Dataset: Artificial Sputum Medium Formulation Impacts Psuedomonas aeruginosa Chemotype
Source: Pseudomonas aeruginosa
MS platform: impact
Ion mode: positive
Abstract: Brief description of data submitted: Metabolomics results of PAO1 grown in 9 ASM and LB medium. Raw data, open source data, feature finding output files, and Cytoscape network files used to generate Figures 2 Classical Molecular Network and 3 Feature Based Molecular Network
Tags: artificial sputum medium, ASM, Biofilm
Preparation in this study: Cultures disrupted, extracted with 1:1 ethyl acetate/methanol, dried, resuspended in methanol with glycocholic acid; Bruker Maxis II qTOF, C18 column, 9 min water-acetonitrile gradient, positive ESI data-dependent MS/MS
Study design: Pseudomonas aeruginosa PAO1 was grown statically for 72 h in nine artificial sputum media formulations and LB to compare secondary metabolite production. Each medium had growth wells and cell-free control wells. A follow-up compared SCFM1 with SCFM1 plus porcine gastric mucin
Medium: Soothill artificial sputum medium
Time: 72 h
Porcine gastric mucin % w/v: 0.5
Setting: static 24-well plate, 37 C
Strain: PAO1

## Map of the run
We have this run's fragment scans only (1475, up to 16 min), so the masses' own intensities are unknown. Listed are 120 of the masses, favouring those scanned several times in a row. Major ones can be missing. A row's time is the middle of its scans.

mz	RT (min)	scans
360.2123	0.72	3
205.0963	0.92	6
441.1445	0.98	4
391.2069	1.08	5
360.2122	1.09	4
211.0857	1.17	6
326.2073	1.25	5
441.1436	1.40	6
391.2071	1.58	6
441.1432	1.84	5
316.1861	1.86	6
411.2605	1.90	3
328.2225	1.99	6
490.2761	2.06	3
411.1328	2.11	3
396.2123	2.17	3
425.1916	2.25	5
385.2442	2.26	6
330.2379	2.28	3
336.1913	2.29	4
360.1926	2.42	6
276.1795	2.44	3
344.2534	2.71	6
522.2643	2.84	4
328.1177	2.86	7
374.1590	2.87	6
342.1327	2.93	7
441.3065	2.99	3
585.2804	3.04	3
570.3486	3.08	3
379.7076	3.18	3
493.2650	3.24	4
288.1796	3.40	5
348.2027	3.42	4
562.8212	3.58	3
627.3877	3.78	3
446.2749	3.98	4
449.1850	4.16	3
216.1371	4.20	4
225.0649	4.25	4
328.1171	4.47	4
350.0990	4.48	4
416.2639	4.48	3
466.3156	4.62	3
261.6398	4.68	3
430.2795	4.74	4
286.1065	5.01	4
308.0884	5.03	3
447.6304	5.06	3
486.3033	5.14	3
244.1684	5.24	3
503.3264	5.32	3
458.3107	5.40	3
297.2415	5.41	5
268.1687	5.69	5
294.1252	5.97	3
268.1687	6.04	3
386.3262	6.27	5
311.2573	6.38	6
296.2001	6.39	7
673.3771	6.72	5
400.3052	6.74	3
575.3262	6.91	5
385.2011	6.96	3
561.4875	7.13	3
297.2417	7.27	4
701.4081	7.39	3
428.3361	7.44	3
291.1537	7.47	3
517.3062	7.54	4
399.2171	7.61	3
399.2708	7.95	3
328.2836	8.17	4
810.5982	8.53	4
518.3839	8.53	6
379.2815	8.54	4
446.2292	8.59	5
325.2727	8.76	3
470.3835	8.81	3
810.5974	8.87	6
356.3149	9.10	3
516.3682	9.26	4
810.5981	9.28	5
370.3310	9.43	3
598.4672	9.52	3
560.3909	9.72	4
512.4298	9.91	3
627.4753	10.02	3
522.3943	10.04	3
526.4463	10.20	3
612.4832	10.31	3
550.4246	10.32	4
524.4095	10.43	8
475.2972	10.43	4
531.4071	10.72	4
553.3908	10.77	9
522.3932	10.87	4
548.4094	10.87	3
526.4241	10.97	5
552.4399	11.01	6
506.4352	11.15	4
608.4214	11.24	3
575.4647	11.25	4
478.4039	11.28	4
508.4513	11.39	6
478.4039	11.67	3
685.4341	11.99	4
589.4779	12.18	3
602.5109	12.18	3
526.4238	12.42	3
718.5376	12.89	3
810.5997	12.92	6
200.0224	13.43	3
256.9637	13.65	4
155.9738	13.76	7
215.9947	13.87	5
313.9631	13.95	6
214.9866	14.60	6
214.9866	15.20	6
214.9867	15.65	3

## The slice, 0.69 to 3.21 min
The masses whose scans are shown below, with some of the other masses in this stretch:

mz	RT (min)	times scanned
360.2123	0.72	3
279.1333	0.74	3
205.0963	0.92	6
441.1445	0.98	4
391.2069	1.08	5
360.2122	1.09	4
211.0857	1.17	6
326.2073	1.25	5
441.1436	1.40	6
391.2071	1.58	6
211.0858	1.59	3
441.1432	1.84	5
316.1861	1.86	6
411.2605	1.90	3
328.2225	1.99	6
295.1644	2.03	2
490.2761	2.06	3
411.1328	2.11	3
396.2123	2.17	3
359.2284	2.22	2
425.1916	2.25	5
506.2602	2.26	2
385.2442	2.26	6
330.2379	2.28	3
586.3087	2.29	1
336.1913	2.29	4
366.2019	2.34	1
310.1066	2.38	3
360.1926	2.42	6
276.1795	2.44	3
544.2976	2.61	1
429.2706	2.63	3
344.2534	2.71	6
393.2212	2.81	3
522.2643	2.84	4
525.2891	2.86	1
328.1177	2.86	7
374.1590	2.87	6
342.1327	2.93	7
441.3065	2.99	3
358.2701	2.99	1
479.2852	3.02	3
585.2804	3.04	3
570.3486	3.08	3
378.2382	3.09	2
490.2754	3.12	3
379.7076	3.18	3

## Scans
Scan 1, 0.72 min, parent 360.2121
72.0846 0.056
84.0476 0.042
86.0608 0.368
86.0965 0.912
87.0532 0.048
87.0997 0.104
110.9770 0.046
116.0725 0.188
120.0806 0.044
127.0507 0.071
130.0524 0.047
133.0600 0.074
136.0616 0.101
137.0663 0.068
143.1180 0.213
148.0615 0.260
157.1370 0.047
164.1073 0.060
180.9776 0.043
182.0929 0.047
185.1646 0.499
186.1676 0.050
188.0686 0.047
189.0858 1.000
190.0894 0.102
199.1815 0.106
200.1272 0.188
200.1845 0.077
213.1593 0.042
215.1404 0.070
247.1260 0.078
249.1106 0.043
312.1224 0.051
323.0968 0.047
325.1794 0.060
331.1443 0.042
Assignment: Likely formula C16H29N3O6 ([M+H]+, ion C16H30N3O6+). Estimated probability 0.91.
Peaks:
  249.1106: C14H17O4+
  213.1593: C11H21N2O2+
  200.1272: C10H18NO3+
  189.0858: C7H13N2O4+
  185.1646: C10H21N2O+
  164.1073: C10H14NO+
  143.1180: C7H15N2O+
  133.0600: C4H9N2O3+
  127.0507: C5H7N2O2+
  120.0806: C8H10N+
  86.0965: C5H12N+
  86.0608: C4H8NO+

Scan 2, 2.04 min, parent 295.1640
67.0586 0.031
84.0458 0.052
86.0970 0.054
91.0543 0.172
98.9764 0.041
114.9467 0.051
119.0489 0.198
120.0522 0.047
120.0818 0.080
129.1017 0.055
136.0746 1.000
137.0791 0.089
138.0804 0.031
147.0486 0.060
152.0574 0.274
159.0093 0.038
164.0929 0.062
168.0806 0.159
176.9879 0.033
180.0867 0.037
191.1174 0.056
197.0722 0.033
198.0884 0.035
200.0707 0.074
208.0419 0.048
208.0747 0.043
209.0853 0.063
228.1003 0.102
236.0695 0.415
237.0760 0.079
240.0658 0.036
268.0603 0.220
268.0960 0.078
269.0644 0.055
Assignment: Likely formula C15H22N2O4 ([M+H]+, ion C15H23N2O4+). Estimated probability 0.96.
Peaks:
  228.1003: C14H14NO2+
  200.0707: C12H10NO2+
  191.1174: C11H15N2O+
  168.0806: C12H10N+
  152.0574: C7H8N2O2+•
  136.0746: C8H10NO+
  129.1017: C6H13N2O+
  119.0489: C8H7O+
  91.0543: C7H7+
  86.0970: C5H12N+

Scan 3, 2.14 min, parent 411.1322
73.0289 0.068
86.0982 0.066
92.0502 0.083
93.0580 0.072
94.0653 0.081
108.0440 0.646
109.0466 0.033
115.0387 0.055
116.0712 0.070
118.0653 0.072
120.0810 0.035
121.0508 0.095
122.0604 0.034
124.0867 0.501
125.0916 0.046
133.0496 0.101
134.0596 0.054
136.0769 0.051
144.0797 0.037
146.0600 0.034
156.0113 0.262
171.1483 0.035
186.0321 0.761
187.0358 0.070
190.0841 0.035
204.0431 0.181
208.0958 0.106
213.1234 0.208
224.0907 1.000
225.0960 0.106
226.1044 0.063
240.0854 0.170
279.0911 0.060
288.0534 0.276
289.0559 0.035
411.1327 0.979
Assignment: Likely formula C17H22N4O6S ([M+H]+, ion C17H23N4O6S+). Estimated probability 0.86.
Peaks:
  411.1327: precursor
  288.0534: C11H14NO6S+
  279.0911: C12H15N4O2S+
  240.0854: C11H14NO5+
  224.0907: C11H14NO4+
  213.1234: C10H17N2O3+
  208.0958: C11H14NO3+
  156.0113: C6H6NO2S+
  134.0596: C8H8NO+
  124.0867: C6H10N3+
  121.0508: C5H5N4+
  118.0653: C8H8N+
  116.0712: C5H10NO2+
  115.0387: C5H7O3+
  108.0440: C6H6NO+
  94.0653: C6H8N+
  92.0502: C6H6N+
  73.0289: C3H5O2+
Candidates for C17H22N4O6S [M+H]+, with the chance of each:
  Cc1cc(C)nc(NS(=O)(=O)c2ccc(NC3OCC(O)C(O)C3O)cc2)n1 (in silico), p=17%
  none of these, p=83%

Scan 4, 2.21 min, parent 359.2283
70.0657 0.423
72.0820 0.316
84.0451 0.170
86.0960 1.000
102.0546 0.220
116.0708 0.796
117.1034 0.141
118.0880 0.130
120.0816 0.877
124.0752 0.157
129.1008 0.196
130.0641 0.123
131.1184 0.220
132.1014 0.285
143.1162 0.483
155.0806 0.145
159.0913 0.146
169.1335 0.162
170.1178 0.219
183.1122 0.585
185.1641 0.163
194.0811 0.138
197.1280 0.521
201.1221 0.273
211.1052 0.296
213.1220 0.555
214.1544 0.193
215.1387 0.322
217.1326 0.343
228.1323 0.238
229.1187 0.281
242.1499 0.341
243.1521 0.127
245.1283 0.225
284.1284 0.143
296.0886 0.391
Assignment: Likely formula C16H30N4O5 ([M+H]+, ion C16H31N4O5+). Estimated probability 0.92.
Peaks:
  245.1283: C14H17N2O2+
  242.1499: C11H20N3O3+
  229.1187: C10H17N2O4+
  228.1323: C10H18N3O3+
  217.1326: C13H17N2O+
  215.1387: C10H19N2O3+
  214.1544: C10H20N3O2+
  213.1220: C10H17N2O3+
  201.1221: C9H17N2O3+
  197.1280: C10H17N2O2+
  194.0811: C10H12NO3+
  185.1641: C10H21N2O+
  183.1122: C9H15N2O2+
  170.1178: C9H16NO2+
  169.1335: C9H17N2O+
  159.0913: C10H11N2+
  155.0806: C7H11N2O2+
  132.1014: C6H14NO2+
  131.1184: C6H15N2O+
  130.0641: C9H8N+
  129.1008: C6H13N2O+
  124.0752: C7H10NO+
  116.0708: C5H10NO2+
  102.0546: C4H8NO2+
  86.0960: C5H12N+
  84.0451: C4H6NO+
  70.0657: C4H8N+

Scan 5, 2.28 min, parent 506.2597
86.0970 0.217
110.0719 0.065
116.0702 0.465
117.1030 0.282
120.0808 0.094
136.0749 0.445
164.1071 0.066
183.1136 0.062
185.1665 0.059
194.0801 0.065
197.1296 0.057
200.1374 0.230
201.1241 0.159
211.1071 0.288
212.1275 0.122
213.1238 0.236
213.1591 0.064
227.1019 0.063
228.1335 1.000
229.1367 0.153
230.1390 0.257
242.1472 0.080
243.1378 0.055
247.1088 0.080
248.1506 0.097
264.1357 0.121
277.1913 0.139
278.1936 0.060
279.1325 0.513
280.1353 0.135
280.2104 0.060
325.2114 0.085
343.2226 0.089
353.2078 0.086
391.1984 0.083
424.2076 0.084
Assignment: Likely formula C24H35N5O7 ([M+H]+, ion C24H36N5O7+). Estimated probability 0.93.
Peaks:
  424.2076: C20H30N3O7+
  391.1984: C19H27N4O5+
  343.2226: C17H31N2O5+
  325.2114: C17H29N2O4+
  280.2104: C13H30NO5+
  279.1325: C14H19N2O4+
  277.1913: C16H25N2O2+
  248.1506: C12H18N5O+
  243.1378: C16H19O2+
  228.1335: C10H18N3O3+
  227.1019: C10H15N2O4+
  213.1591: C11H21N2O2+
  213.1238: C10H17N2O3+
  212.1275: C11H18NO3+
  211.1071: C10H15N2O3+
  201.1241: C9H17N2O3+
  200.1374: C9H18N3O2+
  194.0801: C10H12NO3+
  164.1071: C10H14NO+
  136.0749: C8H10NO+
  120.0808: C8H10N+
  117.1030: C5H13N2O+
  116.0702: C5H10NO2+
  86.0970: C5H12N+
Candidates for C24H35N5O7 [M+H]+, with the chance of each:
  CC(C)C(N)C(=O)NC(CCC(N)=O)C(=O)NC(Cc1ccc(O)cc1)C(=O)N1CCCC1C(=O)O (in silico), p=22%
  none of these, p=78%

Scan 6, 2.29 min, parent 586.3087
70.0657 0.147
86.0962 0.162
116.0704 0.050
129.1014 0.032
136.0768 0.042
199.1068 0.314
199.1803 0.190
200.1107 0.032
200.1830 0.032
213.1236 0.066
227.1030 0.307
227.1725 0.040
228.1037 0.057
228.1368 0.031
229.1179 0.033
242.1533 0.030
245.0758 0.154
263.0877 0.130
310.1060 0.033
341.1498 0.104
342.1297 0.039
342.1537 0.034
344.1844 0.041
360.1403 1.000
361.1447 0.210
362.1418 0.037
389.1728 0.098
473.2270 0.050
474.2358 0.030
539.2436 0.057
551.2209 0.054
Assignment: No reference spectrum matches. Formula: undetermined. By mass alone: 116.0704 C5H10NO2+, 86.0962 C5H12N+, 70.0657 C4H8N+. Possible markers: 86.0962 (leucine or isoleucine immonium).

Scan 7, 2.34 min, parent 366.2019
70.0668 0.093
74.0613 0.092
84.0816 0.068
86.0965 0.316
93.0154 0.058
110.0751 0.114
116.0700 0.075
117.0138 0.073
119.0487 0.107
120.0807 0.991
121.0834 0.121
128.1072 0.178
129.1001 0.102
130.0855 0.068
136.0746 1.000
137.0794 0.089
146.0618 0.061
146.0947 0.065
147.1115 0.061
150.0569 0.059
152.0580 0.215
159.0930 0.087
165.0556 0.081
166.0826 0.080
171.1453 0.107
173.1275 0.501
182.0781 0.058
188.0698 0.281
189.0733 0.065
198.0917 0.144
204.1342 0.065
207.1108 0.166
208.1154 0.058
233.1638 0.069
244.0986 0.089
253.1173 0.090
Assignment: Likely formula C18H27N3O5 ([M+H]+, ion C18H28N3O5+). Estimated probability 0.91. Class: Polypeptides.
Peaks:
  253.1173: C12H17N2O4+
  233.1638: C14H21N2O+
  207.1108: C11H15N2O2+
  204.1342: C8H18N3O3+
  198.0917: C13H12NO+
  188.0698: C11H10NO2+
  173.1275: C8H17N2O2+
  166.0826: C4H12N3O4+
  152.0580: C7H8N2O2+•
  147.1115: C6H15N2O2+
  136.0746: C8H10NO+
  130.0855: C6H12NO2+
  128.1072: C7H14NO+
  120.0807: C8H10N+
  119.0487: C8H7O+
  116.0700: C5H10NO2+
  86.0965: C5H12N+
  84.0816: C5H10N+
Candidates for C18H27N3O5 [M+H]+, with the chance of each:
  Leu-Ser-Phe, CC(C)CC(N)C(=O)NC(CO)C(=O)NC(Cc1ccccc1)C(=O)O, p=6%
  Leu-Phe-Ser, CC(C)CC(N)C(=O)NC(Cc1ccccc1)C(=O)NC(CO)C(=O)O, p=4%
  Tyr-Ala-Leu, CC(C)CC(NC(=O)C(C)NC(=O)C(N)Cc1ccc(O)cc1)C(=O)O, p=3%
  none of these, p=87%

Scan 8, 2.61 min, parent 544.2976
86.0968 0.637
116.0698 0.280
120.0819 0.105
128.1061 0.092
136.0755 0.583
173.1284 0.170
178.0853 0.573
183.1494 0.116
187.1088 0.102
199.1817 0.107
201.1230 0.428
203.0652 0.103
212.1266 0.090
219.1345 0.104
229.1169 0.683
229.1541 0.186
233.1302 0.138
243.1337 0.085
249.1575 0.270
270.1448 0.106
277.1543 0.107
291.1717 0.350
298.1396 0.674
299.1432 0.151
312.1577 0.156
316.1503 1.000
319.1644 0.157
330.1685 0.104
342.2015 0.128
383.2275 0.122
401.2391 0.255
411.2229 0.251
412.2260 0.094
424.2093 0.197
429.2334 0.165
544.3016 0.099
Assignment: Likely formula C24H41N5O9 ([M+H]+, ion C24H42N5O9+). Estimated probability 0.93. Class: Polypeptides.
Peaks:
  544.3016: precursor
  429.2334: C19H33N4O7+
  411.2229: C19H31N4O6+
  401.2391: C18H33N4O6+
  342.2015: C16H28N3O5+
  330.1685: C16H26O7+•
  319.1644: C17H23N2O4+
  316.1503: C13H22N3O6+
  312.1577: C16H24O6+•
  298.1396: C13H20N3O5+
  277.1543: C15H21N2O3+
  270.1448: C12H20N3O4+
  243.1337: C11H19N2O4+
  233.1302: C18H17+
  229.1541: C11H21N2O3+
  229.1169: C10H17N2O4+
  219.1345: C9H19N2O4+
  212.1266: C11H18NO3+
  203.0652: C7H11N2O5+
  201.1230: C9H17N2O3+
  187.1088: C11H13N3+•
  183.1494: C10H19N2O+
  178.0853: C10H12NO2+
  173.1284: C8H17N2O2+
  136.0755: C8H10NO+
  128.1061: C7H14NO+
  116.0698: C5H10NO2+
  86.0968: C5H12N+
Candidates for C24H41N5O9 [M+H]+, with the chance of each:
  CCC(C)C(NC(=O)C(CC(=O)O)NC(=O)C(CO)NC(=O)C(N)CC(C)C)C(=O)N1CCCC1C(=O)O (in silico), p=8%
  CCC(C)C(NC(=O)C(N)CC(=O)O)C(=O)NC(CO)C(=O)NC(C(=O)N1CCCC1C(=O)O)C(C)CC (in silico), p=3%
  none of these, p=89%

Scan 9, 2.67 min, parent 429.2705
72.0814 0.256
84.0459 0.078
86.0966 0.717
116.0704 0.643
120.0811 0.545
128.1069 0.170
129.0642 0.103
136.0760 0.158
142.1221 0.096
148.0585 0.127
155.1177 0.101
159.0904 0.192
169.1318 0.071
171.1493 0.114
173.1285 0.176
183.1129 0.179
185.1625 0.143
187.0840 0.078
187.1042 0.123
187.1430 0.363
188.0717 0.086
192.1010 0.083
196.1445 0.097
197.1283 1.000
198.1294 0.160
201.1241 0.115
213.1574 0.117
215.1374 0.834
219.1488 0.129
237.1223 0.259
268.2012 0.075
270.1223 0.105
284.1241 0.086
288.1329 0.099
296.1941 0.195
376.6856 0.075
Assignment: Composition C20H37N4O6+; not identified further. Estimated probability 0.92.
Peaks:
  284.1241: C12H18N3O5+
  268.2012: C14H26N3O2+
  237.1223: C12H17N2O3+
  219.1488: C13H19N2O+
  215.1374: C10H19N2O3+
  201.1241: C9H17N2O3+
  197.1283: C10H17N2O2+
  196.1445: C10H18N3O+
  192.1010: C11H14NO2+
  187.1430: C9H19N2O2+
  183.1129: C9H15N2O2+
  173.1285: C8H17N2O2+
  171.1493: C9H19N2O+
  159.0904: C10H11N2+
  155.1177: C8H15N2O+
  142.1221: C8H16NO+
  136.0760: C8H10NO+
  128.1069: C7H14NO+
  120.0811: C8H10N+
  116.0704: C5H10NO2+
  86.0966: C5H12N+
  72.0814: C4H10N+

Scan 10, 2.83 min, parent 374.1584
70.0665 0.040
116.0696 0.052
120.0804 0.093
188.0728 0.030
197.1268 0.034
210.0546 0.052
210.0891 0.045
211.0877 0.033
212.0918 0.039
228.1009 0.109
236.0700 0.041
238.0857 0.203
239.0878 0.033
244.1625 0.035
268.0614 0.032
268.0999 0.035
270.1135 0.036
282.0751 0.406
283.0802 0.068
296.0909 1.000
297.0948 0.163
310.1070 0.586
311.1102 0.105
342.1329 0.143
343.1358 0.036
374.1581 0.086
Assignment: Likely formula C20H23NO6 ([M+H]+, ion C20H24NO6+). Estimated probability 0.92.
Peaks:
  374.1581: precursor
  342.1329: C19H20NO5+
  310.1070: C18H16NO4+
  296.0909: C17H14NO4+
  238.0857: C15H12NO2+
  228.1009: C14H14NO2+
  210.0546: C13H8NO2+
  120.0804: C8H10N+
  116.0696: C5H10NO2+

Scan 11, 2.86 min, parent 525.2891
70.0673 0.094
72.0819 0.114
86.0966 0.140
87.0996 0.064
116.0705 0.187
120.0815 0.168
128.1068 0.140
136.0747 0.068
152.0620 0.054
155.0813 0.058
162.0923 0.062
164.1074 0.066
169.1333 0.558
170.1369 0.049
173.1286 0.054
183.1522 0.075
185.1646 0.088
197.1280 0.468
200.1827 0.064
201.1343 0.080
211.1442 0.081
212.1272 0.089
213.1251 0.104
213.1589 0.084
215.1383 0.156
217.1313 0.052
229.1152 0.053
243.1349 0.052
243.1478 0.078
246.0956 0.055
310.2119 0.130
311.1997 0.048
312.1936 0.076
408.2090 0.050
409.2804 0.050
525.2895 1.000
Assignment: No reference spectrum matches. Formula: undetermined. By mass alone: 164.1074 C10H14NO+, 116.0705 C5H10NO2+, 86.0966 C5H12N+. Possible markers: 86.0966 (leucine or isoleucine immonium).

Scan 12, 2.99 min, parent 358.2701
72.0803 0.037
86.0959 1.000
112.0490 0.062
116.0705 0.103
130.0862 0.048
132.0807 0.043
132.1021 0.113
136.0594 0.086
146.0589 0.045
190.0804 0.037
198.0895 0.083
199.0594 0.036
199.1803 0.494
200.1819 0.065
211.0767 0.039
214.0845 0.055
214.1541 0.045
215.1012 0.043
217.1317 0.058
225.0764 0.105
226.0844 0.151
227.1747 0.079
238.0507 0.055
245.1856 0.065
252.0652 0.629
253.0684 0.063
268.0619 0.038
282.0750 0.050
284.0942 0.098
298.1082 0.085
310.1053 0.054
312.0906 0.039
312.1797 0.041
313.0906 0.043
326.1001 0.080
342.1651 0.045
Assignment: Likely formula C18H35N3O4 ([M+H]+, ion C18H36N3O4+). Estimated probability 0.75.
Peaks:
  245.1856: C12H25N2O3+
  227.1747: C12H23N2O2+
  215.1012: C9H15N2O4+
  214.1541: C10H20N3O2+
  199.1803: C11H23N2O+
  146.0589: C9H8NO+
  136.0594: C4H10NO4+
  132.1021: C6H14NO2+
  132.0807: C9H10N+
  130.0862: C6H12NO2+
  116.0705: C5H10NO2+
  86.0959: C5H12N+

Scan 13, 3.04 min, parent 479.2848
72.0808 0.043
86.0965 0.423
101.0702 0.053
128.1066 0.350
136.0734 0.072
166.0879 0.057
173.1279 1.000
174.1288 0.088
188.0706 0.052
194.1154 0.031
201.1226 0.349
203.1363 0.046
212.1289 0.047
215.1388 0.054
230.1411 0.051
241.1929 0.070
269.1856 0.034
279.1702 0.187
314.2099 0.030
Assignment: Likely formula C24H38N4O6 ([M+H]+, ion C24H39N4O6+). Estimated probability 0.95. Class: Polypeptides.
Peaks:
  279.1702: C15H23N2O3+
  241.1929: C18H25+
  215.1388: C10H19N2O3+
  212.1289: C11H18NO3+
  201.1226: C9H17N2O3+
  188.0706: C11H10NO2+
  173.1279: C8H17N2O2+
  128.1066: C7H14NO+
  101.0702: C4H9N2O+
  86.0965: C5H12N+
  72.0808: C4H10N+
Candidates for C24H38N4O6 [M+H]+, with the chance of each:
  CCC(C)C(NC(=O)C(NC(=O)C(N)C(C)O)C(C)C)C(=O)NC(Cc1ccccc1)C(=O)O (in silico), p=14%
  CC(C)CC(NC(=O)C(NC(=O)C(N)C(C)O)C(C)C)C(=O)NC(Cc1ccccc1)C(=O)O (in silico), p=5%
  none of these, p=81%

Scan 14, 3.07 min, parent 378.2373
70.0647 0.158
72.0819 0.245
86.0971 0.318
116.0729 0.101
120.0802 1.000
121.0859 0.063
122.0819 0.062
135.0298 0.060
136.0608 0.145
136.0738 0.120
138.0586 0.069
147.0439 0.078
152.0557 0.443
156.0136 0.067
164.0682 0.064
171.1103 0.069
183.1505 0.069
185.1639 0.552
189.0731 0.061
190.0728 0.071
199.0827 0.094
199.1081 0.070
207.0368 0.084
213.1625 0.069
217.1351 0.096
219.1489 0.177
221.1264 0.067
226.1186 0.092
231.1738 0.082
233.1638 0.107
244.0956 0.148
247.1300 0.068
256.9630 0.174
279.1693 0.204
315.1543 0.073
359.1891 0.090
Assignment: Likely formula C20H31N3O4 ([M+H]+, ion C20H32N3O4+). Estimated probability 0.98.
Peaks:
  279.1693: C15H23N2O3+
  233.1638: C14H21N2O+
  231.1738: C16H23O+
  226.1186: C10H16N3O3+
  221.1264: C12H17N2O2+
  219.1489: C13H19N2O+
  213.1625: C16H21+
  199.1081: C9H15N2O3+
  185.1639: C10H21N2O+
  147.0439: C9H7O2+
  136.0608: C4H10NO4+
  120.0802: C8H10N+
  86.0971: C5H12N+
  70.0647: C4H8N+
Candidates for C20H31N3O4 [M+H]+, with the chance of each:
  Val-Phe-Ile, CCC(C)C(NC(=O)C(Cc1ccccc1)NC(=O)C(N)C(C)C)C(=O)O, p=6%
  Val-Phe-Leu, CC(C)CC(NC(=O)C(Cc1ccccc1)NC(=O)C(N)C(C)C)C(=O)O, p=5%
  Val-Leu-Phe, CC(C)CC(NC(=O)C(N)C(C)C)C(=O)NC(Cc1ccccc1)C(=O)O, p=5%
  none of these, p=84%

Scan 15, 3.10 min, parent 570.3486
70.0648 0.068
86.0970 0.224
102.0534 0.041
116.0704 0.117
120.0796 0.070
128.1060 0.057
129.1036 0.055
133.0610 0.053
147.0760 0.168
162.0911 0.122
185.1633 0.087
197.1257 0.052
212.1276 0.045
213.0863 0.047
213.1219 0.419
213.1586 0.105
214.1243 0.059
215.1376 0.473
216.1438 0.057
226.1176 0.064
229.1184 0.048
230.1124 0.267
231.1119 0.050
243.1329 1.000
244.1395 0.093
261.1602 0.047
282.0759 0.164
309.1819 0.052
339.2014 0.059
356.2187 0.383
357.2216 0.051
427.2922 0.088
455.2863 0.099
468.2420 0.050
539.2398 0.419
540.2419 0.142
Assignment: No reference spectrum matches. Formula: undetermined. By mass alone: 116.0704 C5H10NO2+, 86.0970 C5H12N+, 70.0648 C4H8N+. Possible markers: 86.0970 (leucine or isoleucine immonium).

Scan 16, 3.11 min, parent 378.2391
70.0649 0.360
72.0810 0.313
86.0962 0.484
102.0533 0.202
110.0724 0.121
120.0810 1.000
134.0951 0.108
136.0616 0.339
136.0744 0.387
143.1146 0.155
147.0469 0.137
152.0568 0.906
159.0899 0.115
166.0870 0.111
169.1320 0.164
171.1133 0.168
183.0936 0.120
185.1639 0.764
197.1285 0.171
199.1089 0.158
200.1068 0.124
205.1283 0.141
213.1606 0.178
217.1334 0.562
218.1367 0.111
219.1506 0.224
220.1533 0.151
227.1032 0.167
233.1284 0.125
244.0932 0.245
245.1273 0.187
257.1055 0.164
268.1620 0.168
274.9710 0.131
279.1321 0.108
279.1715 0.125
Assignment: Likely formula C20H31N3O4 ([M+H]+, ion C20H32N3O4+). This scan alone may not settle the call. Estimated probability 0.72.
Peaks:
  279.1715: C18H21N3+•
  279.1321: C14H19N2O4+
  245.1273: C14H17N2O2+
  233.1284: C13H17N2O2+
  227.1032: C10H15N2O4+
  220.1533: C10H22NO4+
  217.1334: C13H17N2O+
  213.1606: C11H21N2O2+
  200.1068: C13H14NO+
  199.1089: C12H13N3+•
  197.1285: C10H17N2O2+
  185.1639: C10H21N2O+
  171.1133: C8H15N2O2+
  169.1320: C9H17N2O+
  152.0568: C7H8N2O2+•
  136.0744: C8H10NO+
  134.0951: C9H12N+
  120.0810: C8H10N+
  86.0962: C5H12N+
  72.0810: C4H10N+
  70.0649: C4H8N+
Candidates for C20H31N3O4 [M+H]+, with the chance of each:
  Leu-Val-Phe, CC(C)CC(N)C(=O)NC(C(=O)NC(Cc1ccccc1)C(=O)O)C(C)C, p=9%
  Val-Leu-Phe, CC(C)CC(NC(=O)C(N)C(C)C)C(=O)NC(Cc1ccccc1)C(=O)O, p=6%
  Leu-Phe-Val, CC(C)CC(N)C(=O)NC(Cc1ccccc1)C(=O)NC(C(=O)O)C(C)C, p=3%
  Val-Ile-Phe, CCC(C)C(NC(=O)C(N)C(C)C)C(=O)NC(Cc1ccccc1)C(=O)O, p=3%
  none of these, p=79%

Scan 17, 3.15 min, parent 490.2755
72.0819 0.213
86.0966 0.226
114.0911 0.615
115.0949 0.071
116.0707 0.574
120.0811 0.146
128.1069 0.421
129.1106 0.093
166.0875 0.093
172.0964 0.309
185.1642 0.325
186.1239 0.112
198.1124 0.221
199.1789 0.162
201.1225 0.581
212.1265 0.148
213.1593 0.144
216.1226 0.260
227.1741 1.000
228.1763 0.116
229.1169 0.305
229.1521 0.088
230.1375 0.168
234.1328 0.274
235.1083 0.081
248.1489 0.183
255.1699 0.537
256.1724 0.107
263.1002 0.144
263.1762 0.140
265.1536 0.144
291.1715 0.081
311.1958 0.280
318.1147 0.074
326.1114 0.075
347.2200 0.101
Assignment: Likely formula C22H39N3O9 ([M+H]+, ion C22H40N3O9+). This scan alone may not settle the call. Estimated probability 0.84.
Peaks:
  347.2200: C21H31O4+
  311.1958: C16H27N2O4+
  265.1536: C14H21N2O3+
  263.1762: C15H23N2O2+
  263.1002: C13H15N2O4+
  255.1699: C13H23N2O3+
  248.1489: C11H22NO5+
  235.1083: C12H15N2O3+
  234.1328: C10H20NO5+
  230.1375: C11H20NO4+
  229.1169: C10H17N2O4+
  227.1741: C12H23N2O2+
  216.1226: C10H18NO4+
  213.1593: C11H21N2O2+
  212.1265: C11H18NO3+
  201.1225: C9H17N2O3+
  199.1789: C11H23N2O+
  198.1124: C10H16NO3+
  186.1239: C8H16N3O2+
  185.1642: C10H21N2O+
  172.0964: C8H14NO3+
  128.1069: C7H14NO+
  120.0811: C8H10N+
  116.0707: C5H10NO2+
  114.0911: C6H12NO+
  86.0966: C5H12N+

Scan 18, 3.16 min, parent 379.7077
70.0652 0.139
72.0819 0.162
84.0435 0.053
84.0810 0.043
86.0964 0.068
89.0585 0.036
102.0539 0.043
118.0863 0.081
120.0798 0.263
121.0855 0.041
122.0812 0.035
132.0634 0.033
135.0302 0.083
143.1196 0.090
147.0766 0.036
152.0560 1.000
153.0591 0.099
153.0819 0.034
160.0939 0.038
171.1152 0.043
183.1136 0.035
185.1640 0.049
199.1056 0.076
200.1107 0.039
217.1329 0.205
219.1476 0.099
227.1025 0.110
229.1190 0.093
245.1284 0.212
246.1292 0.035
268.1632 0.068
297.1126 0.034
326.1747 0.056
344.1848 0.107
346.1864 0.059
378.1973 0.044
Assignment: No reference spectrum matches. Formula: undetermined. By mass alone: 120.0798 C8H10N+, 118.0863 C5H12NO2+, 86.0964 C5H12N+, 84.0435 C4H6NO+, 70.0652 C4H8N+. Possible markers: 120.0798 (phenylalanine immonium).

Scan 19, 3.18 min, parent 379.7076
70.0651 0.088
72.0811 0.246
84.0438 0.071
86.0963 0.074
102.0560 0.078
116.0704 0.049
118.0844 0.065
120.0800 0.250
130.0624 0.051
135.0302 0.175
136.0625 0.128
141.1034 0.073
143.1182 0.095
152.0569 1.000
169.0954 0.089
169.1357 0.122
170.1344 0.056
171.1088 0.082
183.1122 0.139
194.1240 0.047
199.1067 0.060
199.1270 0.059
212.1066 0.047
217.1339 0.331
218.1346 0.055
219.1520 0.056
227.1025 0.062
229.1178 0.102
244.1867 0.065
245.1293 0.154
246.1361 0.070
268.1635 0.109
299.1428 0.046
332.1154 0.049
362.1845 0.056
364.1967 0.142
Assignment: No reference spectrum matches. Formula: undetermined. By mass alone: 143.1182 C7H15N2O+, 120.0800 C8H10N+, 86.0963 C5H12N+, 84.0438 C4H6NO+, 72.0811 C4H10N+, 70.0651 C4H8N+. Possible markers: 120.0800 (phenylalanine immonium).

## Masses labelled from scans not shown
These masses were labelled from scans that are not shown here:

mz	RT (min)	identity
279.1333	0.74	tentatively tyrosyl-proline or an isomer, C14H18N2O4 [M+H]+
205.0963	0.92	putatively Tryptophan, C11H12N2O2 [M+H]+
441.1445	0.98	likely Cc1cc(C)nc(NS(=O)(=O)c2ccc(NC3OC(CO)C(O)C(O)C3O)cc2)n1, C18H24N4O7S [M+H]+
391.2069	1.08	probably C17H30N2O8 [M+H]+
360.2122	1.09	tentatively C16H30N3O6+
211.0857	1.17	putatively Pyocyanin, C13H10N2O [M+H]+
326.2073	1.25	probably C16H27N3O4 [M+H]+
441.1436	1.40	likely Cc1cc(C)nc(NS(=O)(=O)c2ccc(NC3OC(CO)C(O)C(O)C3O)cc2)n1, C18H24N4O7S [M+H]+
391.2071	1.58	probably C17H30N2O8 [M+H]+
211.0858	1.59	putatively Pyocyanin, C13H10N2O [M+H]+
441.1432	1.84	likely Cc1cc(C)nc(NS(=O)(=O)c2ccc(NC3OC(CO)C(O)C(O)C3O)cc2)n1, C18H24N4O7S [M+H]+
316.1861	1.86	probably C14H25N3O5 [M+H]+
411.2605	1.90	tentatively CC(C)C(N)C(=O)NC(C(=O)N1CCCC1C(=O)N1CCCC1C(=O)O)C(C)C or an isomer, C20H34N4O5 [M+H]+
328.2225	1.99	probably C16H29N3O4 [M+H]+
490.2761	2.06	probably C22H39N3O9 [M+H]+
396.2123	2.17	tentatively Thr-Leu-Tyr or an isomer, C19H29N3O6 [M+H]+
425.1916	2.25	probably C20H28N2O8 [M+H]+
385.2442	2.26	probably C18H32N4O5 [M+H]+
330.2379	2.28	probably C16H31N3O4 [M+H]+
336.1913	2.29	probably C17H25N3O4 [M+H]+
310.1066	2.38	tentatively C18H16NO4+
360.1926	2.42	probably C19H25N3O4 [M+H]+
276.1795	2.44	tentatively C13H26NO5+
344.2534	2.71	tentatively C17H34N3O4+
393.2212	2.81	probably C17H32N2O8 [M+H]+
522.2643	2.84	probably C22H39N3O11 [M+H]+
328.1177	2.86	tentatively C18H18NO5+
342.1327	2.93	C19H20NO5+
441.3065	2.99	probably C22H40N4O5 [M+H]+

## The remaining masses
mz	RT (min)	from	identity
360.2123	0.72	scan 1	probably C16H29N3O6 [M+H]+
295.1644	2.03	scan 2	probably C15H22N2O4 [M+H]+
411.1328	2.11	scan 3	probably C17H22N4O6S [M+H]+
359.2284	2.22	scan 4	probably C16H30N4O5 [M+H]+
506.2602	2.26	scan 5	probably C24H35N5O7 [M+H]+
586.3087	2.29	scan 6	no label
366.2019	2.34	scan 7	probably C18H27N3O5 [M+H]+
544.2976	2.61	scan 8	probably C24H41N5O9 [M+H]+
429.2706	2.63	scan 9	C20H37N4O6+
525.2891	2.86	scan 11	no label
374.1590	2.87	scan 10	probably C20H23NO6 [M+H]+
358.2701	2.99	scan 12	probably C18H35N3O4 [M+H]+
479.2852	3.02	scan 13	probably C24H38N4O6 [M+H]+
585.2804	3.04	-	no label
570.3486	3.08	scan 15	no label
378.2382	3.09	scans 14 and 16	probably C20H31N3O4 [M+H]+
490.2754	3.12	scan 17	probably C22H39N3O9 [M+H]+
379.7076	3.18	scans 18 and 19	no label